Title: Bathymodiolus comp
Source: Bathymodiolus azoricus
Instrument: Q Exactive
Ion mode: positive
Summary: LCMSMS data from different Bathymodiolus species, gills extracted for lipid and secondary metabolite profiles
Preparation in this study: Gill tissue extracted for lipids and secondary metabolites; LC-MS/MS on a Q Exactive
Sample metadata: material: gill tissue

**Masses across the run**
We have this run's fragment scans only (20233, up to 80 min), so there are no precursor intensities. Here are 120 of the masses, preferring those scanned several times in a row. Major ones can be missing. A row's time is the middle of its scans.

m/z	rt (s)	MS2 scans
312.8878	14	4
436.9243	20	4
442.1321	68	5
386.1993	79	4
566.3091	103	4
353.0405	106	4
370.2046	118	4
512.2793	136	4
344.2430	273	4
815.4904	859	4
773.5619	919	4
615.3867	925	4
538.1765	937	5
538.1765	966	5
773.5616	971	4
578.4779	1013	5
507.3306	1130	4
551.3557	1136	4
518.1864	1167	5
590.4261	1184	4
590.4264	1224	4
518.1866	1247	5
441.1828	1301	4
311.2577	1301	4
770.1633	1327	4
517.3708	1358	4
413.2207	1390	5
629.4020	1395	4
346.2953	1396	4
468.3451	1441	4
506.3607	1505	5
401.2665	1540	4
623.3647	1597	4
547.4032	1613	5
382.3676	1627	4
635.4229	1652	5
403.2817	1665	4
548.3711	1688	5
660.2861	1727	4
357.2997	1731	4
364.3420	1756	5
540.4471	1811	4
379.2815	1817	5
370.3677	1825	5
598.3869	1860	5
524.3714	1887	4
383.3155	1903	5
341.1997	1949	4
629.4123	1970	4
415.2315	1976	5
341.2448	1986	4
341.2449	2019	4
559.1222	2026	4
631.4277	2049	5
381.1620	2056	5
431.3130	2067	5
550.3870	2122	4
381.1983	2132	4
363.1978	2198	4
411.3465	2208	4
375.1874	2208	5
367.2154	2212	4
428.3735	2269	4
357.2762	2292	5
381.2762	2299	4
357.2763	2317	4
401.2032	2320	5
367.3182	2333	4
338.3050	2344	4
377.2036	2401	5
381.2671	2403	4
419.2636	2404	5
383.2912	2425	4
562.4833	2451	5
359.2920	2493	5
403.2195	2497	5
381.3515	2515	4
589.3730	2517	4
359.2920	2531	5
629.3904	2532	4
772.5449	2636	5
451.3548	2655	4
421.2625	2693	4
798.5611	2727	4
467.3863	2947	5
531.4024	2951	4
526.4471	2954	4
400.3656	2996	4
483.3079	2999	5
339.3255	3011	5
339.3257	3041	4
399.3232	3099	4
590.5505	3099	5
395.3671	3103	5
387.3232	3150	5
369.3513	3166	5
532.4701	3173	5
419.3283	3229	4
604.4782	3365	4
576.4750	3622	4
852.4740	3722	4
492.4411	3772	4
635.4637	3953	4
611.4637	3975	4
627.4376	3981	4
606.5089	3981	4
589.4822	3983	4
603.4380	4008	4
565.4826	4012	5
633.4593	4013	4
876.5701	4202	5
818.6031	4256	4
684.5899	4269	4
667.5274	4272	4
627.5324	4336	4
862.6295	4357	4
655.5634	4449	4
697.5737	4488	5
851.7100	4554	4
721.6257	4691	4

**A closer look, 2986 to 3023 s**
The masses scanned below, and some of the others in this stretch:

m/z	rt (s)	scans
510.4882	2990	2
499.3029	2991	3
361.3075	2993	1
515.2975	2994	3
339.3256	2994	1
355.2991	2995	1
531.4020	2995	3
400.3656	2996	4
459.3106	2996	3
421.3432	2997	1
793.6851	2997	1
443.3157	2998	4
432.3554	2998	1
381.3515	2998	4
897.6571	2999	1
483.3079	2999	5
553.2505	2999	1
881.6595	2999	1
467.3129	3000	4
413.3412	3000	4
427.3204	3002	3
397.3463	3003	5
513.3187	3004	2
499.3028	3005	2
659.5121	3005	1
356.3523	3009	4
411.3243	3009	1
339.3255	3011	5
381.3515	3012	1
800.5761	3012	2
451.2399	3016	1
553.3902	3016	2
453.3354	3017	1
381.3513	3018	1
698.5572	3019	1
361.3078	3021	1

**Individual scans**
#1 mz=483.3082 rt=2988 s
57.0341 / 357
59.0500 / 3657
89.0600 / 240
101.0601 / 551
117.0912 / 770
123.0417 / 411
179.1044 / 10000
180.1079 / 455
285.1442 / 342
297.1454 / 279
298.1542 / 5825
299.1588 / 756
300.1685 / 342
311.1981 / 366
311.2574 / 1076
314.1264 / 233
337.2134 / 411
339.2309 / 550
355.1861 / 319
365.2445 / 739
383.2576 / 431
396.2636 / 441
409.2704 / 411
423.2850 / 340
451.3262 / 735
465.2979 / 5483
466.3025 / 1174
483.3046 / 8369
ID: By mass alone: 117.0912 C6H13O2+, 101.0601 C5H9O2+. Candidate ion formulas, none certain: C28H44NaO5+ 0.19.

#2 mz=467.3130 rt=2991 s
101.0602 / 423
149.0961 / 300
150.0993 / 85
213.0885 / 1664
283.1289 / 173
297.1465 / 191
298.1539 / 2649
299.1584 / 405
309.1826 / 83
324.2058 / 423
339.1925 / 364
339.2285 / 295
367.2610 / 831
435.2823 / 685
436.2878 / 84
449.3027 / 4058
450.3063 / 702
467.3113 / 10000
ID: Losses from the precursor: H2O to 449.3027. By mass alone: 149.0961 C10H13O+, 101.0602 C5H9O2+. Candidate ion formulas, none certain: C28H44NaO4+ 0.22.

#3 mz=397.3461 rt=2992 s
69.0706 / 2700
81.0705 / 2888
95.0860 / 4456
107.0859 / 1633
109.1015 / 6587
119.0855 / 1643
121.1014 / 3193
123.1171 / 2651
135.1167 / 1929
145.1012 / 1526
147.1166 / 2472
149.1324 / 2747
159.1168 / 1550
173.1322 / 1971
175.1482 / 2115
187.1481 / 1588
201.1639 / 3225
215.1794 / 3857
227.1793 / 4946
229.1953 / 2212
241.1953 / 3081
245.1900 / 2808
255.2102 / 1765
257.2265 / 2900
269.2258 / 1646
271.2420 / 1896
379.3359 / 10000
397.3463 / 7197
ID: Composition C28H45O+; not identified further. (p = 1.00). Likely class: Steroids and steroid derivatives.
Peak formulas, by exact mass: m/z 397.3463 precursor; m/z 379.3359 C28H43+ loss of H2O; m/z 271.2420 C20H31+; m/z 257.2265 C19H29+; m/z 245.1900 C17H25O+; m/z 241.1953 C18H25+; m/z 229.1953 C17H25+; m/z 227.1793 C17H23+; m/z 215.1794 C16H23+; m/z 201.1639 C15H21+; m/z 187.1481 C14H19+; m/z 175.1482 C13H19+; m/z 173.1322 C13H17+; m/z 159.1168 C12H15+; m/z 149.1324 C11H17+; m/z 147.1166 C11H15+; m/z 145.1012 C11H13+; m/z 135.1167 C10H15+; m/z 123.1171 C9H15+; m/z 121.1014 C9H13+; m/z 119.0855 C9H11+; m/z 109.1015 C8H13+; m/z 107.0859 C8H11+; m/z 95.0860 C7H11+; m/z 81.0705 C6H9+; m/z 69.0706 C5H9+

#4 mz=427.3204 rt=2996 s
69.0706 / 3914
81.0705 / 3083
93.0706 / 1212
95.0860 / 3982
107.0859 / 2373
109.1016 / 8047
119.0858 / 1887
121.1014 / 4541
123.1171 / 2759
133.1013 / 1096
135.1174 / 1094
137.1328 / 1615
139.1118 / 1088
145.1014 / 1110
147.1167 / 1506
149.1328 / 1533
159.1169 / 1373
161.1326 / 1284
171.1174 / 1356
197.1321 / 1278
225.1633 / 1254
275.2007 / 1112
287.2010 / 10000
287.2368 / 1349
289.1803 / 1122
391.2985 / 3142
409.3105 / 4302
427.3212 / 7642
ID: Composition C28H43O3+; not identified further. (p = 1.00).
Peak formulas, by exact mass: m/z 427.3212 precursor; m/z 409.3105 C28H41O2+ loss of H2O; m/z 289.1803 C18H25O3+; m/z 287.2368 C20H31O+; m/z 287.2010 C19H27O2+; m/z 275.2007 C18H27O2+; m/z 197.1321 C15H17+; m/z 171.1174 C13H15+; m/z 161.1326 C12H17+; m/z 159.1169 C12H15+; m/z 149.1328 C11H17+; m/z 147.1167 C11H15+; m/z 145.1014 C11H13+; m/z 139.1118 C9H15O+; m/z 137.1328 C10H17+; m/z 135.1174 C10H15+; m/z 133.1013 C10H13+; m/z 123.1171 C9H15+; m/z 121.1014 C9H13+; m/z 119.0858 C9H11+; m/z 109.1016 C8H13+; m/z 107.0859 C8H11+; m/z 95.0860 C7H11+; m/z 93.0706 C7H9+; m/z 81.0705 C6H9+; m/z 69.0706 C5H9+

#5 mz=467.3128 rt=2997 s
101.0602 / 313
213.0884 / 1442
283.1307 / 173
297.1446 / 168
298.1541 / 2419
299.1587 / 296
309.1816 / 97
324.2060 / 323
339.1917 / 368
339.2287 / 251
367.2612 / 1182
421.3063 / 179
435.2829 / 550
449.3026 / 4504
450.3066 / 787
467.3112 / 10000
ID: Losses from the precursor: H2O to 449.3026. By mass alone: 101.0602 C5H9O2+. Candidate ion formulas, none certain: C28H44NaO4+ 0.41.

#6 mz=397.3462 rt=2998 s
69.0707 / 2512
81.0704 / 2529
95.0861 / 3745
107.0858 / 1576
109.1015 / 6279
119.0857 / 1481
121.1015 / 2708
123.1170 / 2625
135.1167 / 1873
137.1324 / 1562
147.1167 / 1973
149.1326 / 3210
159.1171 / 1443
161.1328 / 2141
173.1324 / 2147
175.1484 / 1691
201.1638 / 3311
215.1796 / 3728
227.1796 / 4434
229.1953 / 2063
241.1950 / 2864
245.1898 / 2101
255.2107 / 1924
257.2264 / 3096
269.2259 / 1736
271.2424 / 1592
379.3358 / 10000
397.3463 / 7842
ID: Composition C28H45O+; not identified further. (p = 1.00). Likely class: Steroids and steroid derivatives.
Peak formulas, by exact mass: m/z 397.3463 precursor; m/z 379.3358 C28H43+ loss of H2O; m/z 271.2424 C20H31+; m/z 257.2264 C19H29+; m/z 255.2107 C19H27+; m/z 245.1898 C17H25O+; m/z 241.1950 C18H25+; m/z 229.1953 C17H25+; m/z 227.1796 C17H23+; m/z 215.1796 C16H23+; m/z 201.1638 C15H21+; m/z 175.1484 C13H19+; m/z 173.1324 C13H17+; m/z 161.1328 C12H17+; m/z 159.1171 C12H15+; m/z 149.1326 C11H17+; m/z 147.1167 C11H15+; m/z 137.1324 C10H17+; m/z 135.1167 C10H15+; m/z 123.1170 C9H15+; m/z 121.1015 C9H13+; m/z 119.0857 C9H11+; m/z 109.1015 C8H13+; m/z 107.0858 C8H11+; m/z 95.0861 C7H11+; m/z 81.0704 C6H9+; m/z 69.0707 C5H9+

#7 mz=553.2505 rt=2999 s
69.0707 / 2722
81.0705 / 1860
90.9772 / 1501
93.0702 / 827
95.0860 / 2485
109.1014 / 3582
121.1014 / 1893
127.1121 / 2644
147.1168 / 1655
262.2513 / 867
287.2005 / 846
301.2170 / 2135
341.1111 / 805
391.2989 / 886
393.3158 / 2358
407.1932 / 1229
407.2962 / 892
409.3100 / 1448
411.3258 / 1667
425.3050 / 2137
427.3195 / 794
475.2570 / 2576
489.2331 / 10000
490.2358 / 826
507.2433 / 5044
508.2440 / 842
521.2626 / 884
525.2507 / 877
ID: Losses from the precursor: C6H10O4 to 407.1932. By mass alone: 147.1168 C11H15+, 127.1121 C8H15O+, 121.1014 C9H13+, 109.1014 C8H13+, 95.0860 C7H11+, 93.0702 C7H9+, 81.0705 C6H9+, 69.0707 C5H9+.

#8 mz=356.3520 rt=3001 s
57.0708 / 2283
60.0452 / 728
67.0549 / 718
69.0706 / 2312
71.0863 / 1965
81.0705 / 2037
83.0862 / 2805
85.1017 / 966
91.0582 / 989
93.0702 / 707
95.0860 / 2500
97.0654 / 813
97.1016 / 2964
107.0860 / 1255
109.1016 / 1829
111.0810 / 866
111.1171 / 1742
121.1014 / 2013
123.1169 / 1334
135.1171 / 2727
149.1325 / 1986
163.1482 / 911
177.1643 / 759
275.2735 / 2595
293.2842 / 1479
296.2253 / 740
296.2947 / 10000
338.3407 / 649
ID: Composition C22H46NO2+; not identified further. (p = 0.99).
Peak formulas, by exact mass: m/z 296.2947 C19H38NO+ loss of C3H8O; m/z 293.2842 C20H37O+; m/z 275.2735 C20H35+; m/z 177.1643 C13H21+; m/z 163.1482 C12H19+; m/z 149.1325 C11H17+; m/z 135.1171 C10H15+; m/z 123.1169 C9H15+; m/z 121.1014 C9H13+; m/z 111.1171 C8H15+; m/z 111.0810 C7H11O+; m/z 109.1016 C8H13+; m/z 107.0860 C8H11+; m/z 97.1016 C7H13+; m/z 97.0654 C6H9O+; m/z 95.0860 C7H11+; m/z 93.0702 C7H9+; m/z 85.1017 C6H13+; m/z 83.0862 C6H11+; m/z 81.0705 C6H9+; m/z 71.0863 C5H11+; m/z 69.0706 C5H9+; m/z 67.0549 C5H7+; m/z 60.0452 C2H6NO+; m/z 57.0708 C4H9+

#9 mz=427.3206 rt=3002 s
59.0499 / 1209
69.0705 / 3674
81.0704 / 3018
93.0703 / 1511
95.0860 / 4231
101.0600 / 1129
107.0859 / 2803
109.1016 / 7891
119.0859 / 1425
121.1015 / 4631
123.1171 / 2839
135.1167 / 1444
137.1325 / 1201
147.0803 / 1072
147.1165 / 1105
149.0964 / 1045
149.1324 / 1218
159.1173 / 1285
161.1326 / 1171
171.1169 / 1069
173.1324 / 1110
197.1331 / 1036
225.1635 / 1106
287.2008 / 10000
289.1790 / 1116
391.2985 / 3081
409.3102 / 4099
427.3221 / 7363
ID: Composition C28H43O3+; not identified further. (p = 1.00).
Peak formulas, by exact mass: m/z 427.3221 precursor; m/z 409.3102 C28H41O2+ loss of H2O; m/z 287.2008 C19H27O2+; m/z 225.1635 C17H21+; m/z 197.1331 C15H17+; m/z 173.1324 C13H17+; m/z 171.1169 C13H15+; m/z 161.1326 C12H17+; m/z 159.1173 C12H15+; m/z 149.1324 C11H17+; m/z 149.0964 C10H13O+; m/z 147.1165 C11H15+; m/z 147.0803 C10H11O+; m/z 137.1325 C10H17+; m/z 135.1167 C10H15+; m/z 123.1171 C9H15+; m/z 121.1015 C9H13+; m/z 119.0859 C9H11+; m/z 109.1016 C8H13+; m/z 107.0859 C8H11+; m/z 101.0600 C5H9O2+; m/z 95.0860 C7H11+; m/z 93.0703 C7H9+; m/z 81.0704 C6H9+; m/z 69.0705 C5H9+; m/z 59.0499 C3H7O+

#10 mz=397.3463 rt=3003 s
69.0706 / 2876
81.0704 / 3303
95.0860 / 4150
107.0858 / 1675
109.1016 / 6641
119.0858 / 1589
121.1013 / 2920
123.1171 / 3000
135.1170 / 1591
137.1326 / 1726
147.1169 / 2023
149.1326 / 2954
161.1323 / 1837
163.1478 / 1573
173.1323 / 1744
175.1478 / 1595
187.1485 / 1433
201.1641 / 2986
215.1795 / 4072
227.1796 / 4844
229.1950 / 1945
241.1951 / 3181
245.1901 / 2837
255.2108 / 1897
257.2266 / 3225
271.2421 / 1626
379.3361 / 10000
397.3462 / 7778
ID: Composition C28H45O+; not identified further. (p = 1.00). Likely class: Steroids and steroid derivatives.
Peak formulas, by exact mass: m/z 397.3462 precursor; m/z 379.3361 C28H43+ loss of H2O; m/z 271.2421 C20H31+; m/z 257.2266 C19H29+; m/z 255.2108 C19H27+; m/z 245.1901 C17H25O+; m/z 241.1951 C18H25+; m/z 229.1950 C17H25+; m/z 227.1796 C17H23+; m/z 215.1795 C16H23+; m/z 201.1641 C15H21+; m/z 187.1485 C14H19+; m/z 175.1478 C13H19+; m/z 173.1323 C13H17+; m/z 163.1478 C12H19+; m/z 161.1323 C12H17+; m/z 149.1326 C11H17+; m/z 147.1169 C11H15+; m/z 137.1326 C10H17+; m/z 135.1170 C10H15+; m/z 123.1171 C9H15+; m/z 121.1013 C9H13+; m/z 119.0858 C9H11+; m/z 109.1016 C8H13+; m/z 107.0858 C8H11+; m/z 95.0860 C7H11+; m/z 81.0704 C6H9+; m/z 69.0706 C5H9+

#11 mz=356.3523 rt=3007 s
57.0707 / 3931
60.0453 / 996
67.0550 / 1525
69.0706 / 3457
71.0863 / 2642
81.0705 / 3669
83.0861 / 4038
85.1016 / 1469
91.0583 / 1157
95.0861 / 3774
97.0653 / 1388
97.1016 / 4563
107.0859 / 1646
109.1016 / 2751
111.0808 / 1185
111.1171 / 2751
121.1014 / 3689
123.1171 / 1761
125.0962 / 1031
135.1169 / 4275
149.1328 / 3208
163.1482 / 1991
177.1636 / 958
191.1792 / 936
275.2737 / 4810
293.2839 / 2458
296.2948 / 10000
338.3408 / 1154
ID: Composition C22H46NO2+; not identified further. (p = 0.99).
Peak formulas, by exact mass: m/z 296.2948 C19H38NO+ loss of C3H8O; m/z 293.2839 C20H37O+; m/z 275.2737 C20H35+; m/z 191.1792 C14H23+; m/z 177.1636 C13H21+; m/z 163.1482 C12H19+; m/z 149.1328 C11H17+; m/z 135.1169 C10H15+; m/z 125.0962 C8H13O+; m/z 123.1171 C9H15+; m/z 121.1014 C9H13+; m/z 111.1171 C8H15+; m/z 111.0808 C7H11O+; m/z 109.1016 C8H13+; m/z 107.0859 C8H11+; m/z 97.1016 C7H13+; m/z 97.0653 C6H9O+; m/z 95.0861 C7H11+; m/z 85.1016 C6H13+; m/z 83.0861 C6H11+; m/z 81.0705 C6H9+; m/z 71.0863 C5H11+; m/z 69.0706 C5H9+; m/z 67.0550 C5H7+; m/z 60.0453 C2H6NO+; m/z 57.0707 C4H9+

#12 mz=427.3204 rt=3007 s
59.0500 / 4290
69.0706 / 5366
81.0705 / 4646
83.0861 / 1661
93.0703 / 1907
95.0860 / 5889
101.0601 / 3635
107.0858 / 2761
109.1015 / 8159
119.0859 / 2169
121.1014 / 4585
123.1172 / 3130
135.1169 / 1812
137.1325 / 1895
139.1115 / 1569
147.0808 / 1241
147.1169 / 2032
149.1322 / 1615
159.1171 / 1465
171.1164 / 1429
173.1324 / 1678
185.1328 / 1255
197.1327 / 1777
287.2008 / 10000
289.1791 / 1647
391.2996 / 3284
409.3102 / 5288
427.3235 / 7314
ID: Composition C28H43O3+; not identified further. (p = 1.00).
Peak formulas, by exact mass: m/z 427.3235 precursor; m/z 409.3102 C28H41O2+ loss of H2O; m/z 391.2996 C28H39O+ loss of 2 H2O; m/z 287.2008 C19H27O2+; m/z 197.1327 C15H17+; m/z 185.1328 C14H17+; m/z 173.1324 C13H17+; m/z 171.1164 C13H15+; m/z 159.1171 C12H15+; m/z 149.1322 C11H17+; m/z 147.1169 C11H15+; m/z 147.0808 C10H11O+; m/z 139.1115 C9H15O+; m/z 137.1325 C10H17+; m/z 135.1169 C10H15+; m/z 123.1172 C9H15+; m/z 121.1014 C9H13+; m/z 119.0859 C9H11+; m/z 109.1015 C8H13+; m/z 107.0858 C8H11+; m/z 101.0601 C5H9O2+; m/z 95.0860 C7H11+; m/z 93.0703 C7H9+; m/z 83.0861 C6H11+; m/z 81.0705 C6H9+; m/z 69.0706 C5H9+; m/z 59.0500 C3H7O+

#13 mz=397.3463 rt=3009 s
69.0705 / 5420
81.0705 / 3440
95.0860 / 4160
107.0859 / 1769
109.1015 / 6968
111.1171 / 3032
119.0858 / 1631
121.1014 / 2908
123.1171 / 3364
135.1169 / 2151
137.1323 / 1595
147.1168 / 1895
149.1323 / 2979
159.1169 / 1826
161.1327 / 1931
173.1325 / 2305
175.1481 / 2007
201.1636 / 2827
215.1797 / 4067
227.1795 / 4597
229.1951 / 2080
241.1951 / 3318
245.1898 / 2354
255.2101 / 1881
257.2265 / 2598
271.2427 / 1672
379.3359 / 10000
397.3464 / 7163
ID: Composition C28H45O+; not identified further. (p = 1.00). Likely class: Steroids and steroid derivatives.
Peak formulas, by exact mass: m/z 397.3464 precursor; m/z 379.3359 C28H43+ loss of H2O; m/z 271.2427 C20H31+; m/z 257.2265 C19H29+; m/z 245.1898 C17H25O+; m/z 241.1951 C18H25+; m/z 229.1951 C17H25+; m/z 227.1795 C17H23+; m/z 215.1797 C16H23+; m/z 201.1636 C15H21+; m/z 175.1481 C13H19+; m/z 173.1325 C13H17+; m/z 161.1327 C12H17+; m/z 159.1169 C12H15+; m/z 149.1323 C11H17+; m/z 147.1168 C11H15+; m/z 137.1323 C10H17+; m/z 135.1169 C10H15+; m/z 123.1171 C9H15+; m/z 121.1014 C9H13+; m/z 119.0858 C9H11+; m/z 111.1171 C8H15+; m/z 109.1015 C8H13+; m/z 107.0859 C8H11+; m/z 95.0860 C7H11+; m/z 81.0705 C6H9+; m/z 69.0705 C5H9+

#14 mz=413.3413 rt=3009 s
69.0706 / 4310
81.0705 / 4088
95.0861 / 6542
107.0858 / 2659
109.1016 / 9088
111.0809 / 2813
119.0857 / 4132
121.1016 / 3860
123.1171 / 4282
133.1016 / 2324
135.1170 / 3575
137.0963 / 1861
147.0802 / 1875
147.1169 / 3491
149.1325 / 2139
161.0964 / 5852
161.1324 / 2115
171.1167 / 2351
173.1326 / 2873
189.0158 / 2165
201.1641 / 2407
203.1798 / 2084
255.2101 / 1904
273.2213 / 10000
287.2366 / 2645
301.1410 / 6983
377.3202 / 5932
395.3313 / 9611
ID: Ion C28H45O2+, likely [M+H]+ of C28H44O2; structure open. (p = 0.87).
Possible structures for C28H44O2 [M+H]+ (probability): 1alpha-hydroxyvitamin D2, C=C1C(=CC=C2CCCC3(C)C2CCC3C(C)C=CC(C)C(C)C)CC(O)CC1O, p=0.09; 25-hydroxyvitamin D2, C=C1CCC(O)CC1=CC=C1CCCC2(C)C1CCC2C(C)C=CC(C)C(C)(C)O, p=0.08; CC1C(O)CCC2(C)C1CCC1(C)C3CCC4(C)CCC(C)(C)CC4C3=CC(=O)C12, p=0.05; C=C1CC(=C)C(O)CC1=CC=C1CCCC2(C)C1CCC2C(C)CCCC(C)(C)O, p=0.04; other, p=0.74
Peak formulas, by exact mass: m/z 395.3313 C28H43O+ loss of H2O; m/z 377.3202 C28H41+ loss of 2 H2O; m/z 273.2213 C19H29O+; m/z 203.1798 C15H23+; m/z 201.1641 C15H21+; m/z 173.1326 C13H17+; m/z 171.1167 C13H15+; m/z 161.1324 C12H17+; m/z 161.0964 C11H13O+; m/z 149.1325 C11H17+; m/z 147.1169 C11H15+; m/z 147.0802 C10H11O+; m/z 137.0963 C9H13O+; m/z 135.1170 C10H15+; m/z 133.1016 C10H13+; m/z 123.1171 C9H15+; m/z 121.1016 C9H13+; m/z 119.0857 C9H11+; m/z 111.0809 C7H11O+; m/z 109.1016 C8H13+; m/z 107.0858 C8H11+; m/z 95.0861 C7H11+; m/z 81.0705 C6H9+; m/z 69.0706 C5H9+

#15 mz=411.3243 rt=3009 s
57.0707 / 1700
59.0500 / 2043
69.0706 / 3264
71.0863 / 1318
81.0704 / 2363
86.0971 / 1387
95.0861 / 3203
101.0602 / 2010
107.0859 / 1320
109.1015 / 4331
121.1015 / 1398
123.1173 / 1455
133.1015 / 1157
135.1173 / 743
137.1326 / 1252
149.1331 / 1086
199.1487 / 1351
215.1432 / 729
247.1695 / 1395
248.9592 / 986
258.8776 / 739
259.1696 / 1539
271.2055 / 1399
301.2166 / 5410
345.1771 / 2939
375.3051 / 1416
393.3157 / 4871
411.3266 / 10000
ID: Losses from the precursor: H2O to 393.3157, 2 H2O to 375.3051. By mass alone: 149.1331 C11H17+, 137.1326 C10H17+, 135.1173 C10H15+, 133.1015 C10H13+, 123.1173 C9H15+, 121.1015 C9H13+, 109.1015 C8H13+, 107.0859 C8H11+, 101.0602 C5H9O2+, 95.0861 C7H11+, 86.0971 C5H12N+, 81.0704 C6H9+, 71.0863 C5H11+, 69.0706 C5H9+.

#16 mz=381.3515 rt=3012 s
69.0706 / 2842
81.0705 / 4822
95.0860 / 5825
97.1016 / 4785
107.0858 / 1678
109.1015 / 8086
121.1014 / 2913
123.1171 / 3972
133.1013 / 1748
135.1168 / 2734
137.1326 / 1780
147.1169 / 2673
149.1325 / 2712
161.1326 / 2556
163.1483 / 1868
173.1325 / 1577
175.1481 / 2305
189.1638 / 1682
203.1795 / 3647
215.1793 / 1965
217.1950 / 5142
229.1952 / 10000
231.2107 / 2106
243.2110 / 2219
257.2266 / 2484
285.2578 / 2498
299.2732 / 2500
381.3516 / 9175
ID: Composition C28H45+; not identified further. (p = 0.98).
Peak formulas, by exact mass: m/z 381.3516 precursor; m/z 299.2732 C22H35+ loss of C6H10; m/z 285.2578 C21H33+ loss of C7H12; m/z 257.2266 C19H29+; m/z 243.2110 C18H27+; m/z 231.2107 C17H27+; m/z 229.1952 C17H25+; m/z 217.1950 C16H25+; m/z 215.1793 C16H23+; m/z 203.1795 C15H23+; m/z 189.1638 C14H21+; m/z 175.1481 C13H19+; m/z 173.1325 C13H17+; m/z 163.1483 C12H19+; m/z 161.1326 C12H17+; m/z 149.1325 C11H17+; m/z 147.1169 C11H15+; m/z 137.1326 C10H17+; m/z 135.1168 C10H15+; m/z 133.1013 C10H13+; m/z 123.1171 C9H15+; m/z 121.1014 C9H13+; m/z 109.1015 C8H13+; m/z 107.0858 C8H11+; m/z 97.1016 C7H13+; m/z 95.0860 C7H11+; m/z 81.0705 C6H9+; m/z 69.0706 C5H9+

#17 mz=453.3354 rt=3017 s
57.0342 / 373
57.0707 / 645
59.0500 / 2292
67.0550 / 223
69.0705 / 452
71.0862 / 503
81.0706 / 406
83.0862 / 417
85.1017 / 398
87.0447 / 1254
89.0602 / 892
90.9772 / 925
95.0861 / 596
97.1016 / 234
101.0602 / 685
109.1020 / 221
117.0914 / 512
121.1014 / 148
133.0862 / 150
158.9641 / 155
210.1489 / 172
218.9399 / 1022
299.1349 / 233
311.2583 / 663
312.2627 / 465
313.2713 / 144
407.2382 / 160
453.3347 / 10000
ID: By mass alone: 133.0862 C6H13O3+, 121.1014 C9H13+, 117.0914 C6H13O2+, 109.1020 C8H13+, 101.0602 C5H9O2+, 97.1016 C7H13+, 95.0861 C7H11+, 89.0602 C4H9O2+, 87.0447 C4H7O2+, 85.1017 C6H13+, 83.0862 C6H11+, 81.0706 C6H9+, 71.0862 C5H11+, 69.0705 C5H9+, 67.0550 C5H7+, 57.0342 C3H5O+.

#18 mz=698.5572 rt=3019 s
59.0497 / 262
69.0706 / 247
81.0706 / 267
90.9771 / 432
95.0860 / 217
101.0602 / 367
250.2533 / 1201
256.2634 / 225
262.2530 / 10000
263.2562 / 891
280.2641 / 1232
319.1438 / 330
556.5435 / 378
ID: Tentatively the lipid HexCer 34:2;O2 (C40H75NO8, [M+H]+). (p = 0.57).
Peak formulas, by exact mass: m/z 280.2641 C18H34NO+; m/z 262.2530 C18H32N+; m/z 250.2533 C17H32N+

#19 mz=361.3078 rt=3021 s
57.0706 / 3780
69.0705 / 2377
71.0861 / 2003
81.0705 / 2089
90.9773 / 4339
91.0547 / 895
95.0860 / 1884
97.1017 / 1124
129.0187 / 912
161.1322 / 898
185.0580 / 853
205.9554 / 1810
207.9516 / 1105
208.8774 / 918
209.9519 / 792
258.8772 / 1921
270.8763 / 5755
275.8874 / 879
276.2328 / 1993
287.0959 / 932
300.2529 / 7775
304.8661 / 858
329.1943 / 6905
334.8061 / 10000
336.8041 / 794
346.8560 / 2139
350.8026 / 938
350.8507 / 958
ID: Composition C22H42NaO2+; not identified further. Another ion of the same compound would help confirm this.

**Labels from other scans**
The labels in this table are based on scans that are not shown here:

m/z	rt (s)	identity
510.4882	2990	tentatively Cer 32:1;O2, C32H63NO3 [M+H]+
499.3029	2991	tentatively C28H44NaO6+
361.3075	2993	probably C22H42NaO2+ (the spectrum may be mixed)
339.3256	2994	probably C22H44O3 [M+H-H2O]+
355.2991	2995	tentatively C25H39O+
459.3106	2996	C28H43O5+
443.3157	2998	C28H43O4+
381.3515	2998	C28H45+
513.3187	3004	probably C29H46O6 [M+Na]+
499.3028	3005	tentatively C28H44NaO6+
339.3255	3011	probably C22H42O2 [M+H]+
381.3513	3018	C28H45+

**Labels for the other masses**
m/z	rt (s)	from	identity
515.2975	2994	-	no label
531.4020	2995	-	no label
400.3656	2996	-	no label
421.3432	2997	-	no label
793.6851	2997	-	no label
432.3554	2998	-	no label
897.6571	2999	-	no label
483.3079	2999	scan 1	no label
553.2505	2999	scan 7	no label
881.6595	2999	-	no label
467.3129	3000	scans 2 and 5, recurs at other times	no label (perhaps background, or a peak's tail)
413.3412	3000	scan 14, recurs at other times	probably C28H44O2 [M+H]+ (perhaps background, or a peak's tail)
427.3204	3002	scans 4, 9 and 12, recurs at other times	C28H43O3+ (perhaps background, or a peak's tail)
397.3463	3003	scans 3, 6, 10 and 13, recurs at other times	C28H45O+ (perhaps background, or a peak's tail)
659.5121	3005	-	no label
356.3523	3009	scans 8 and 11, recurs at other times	C22H46NO2+ (perhaps background, or a peak's tail)
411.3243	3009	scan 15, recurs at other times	no label (perhaps background, or a peak's tail)
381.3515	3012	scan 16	C28H45+
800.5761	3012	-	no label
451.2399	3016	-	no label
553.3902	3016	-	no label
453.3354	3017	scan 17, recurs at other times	no label (perhaps background, or a peak's tail)
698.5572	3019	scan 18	tentatively HexCer 34:2;O2, C40H75NO8 [M+H]+
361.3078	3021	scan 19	probably C22H42NaO2+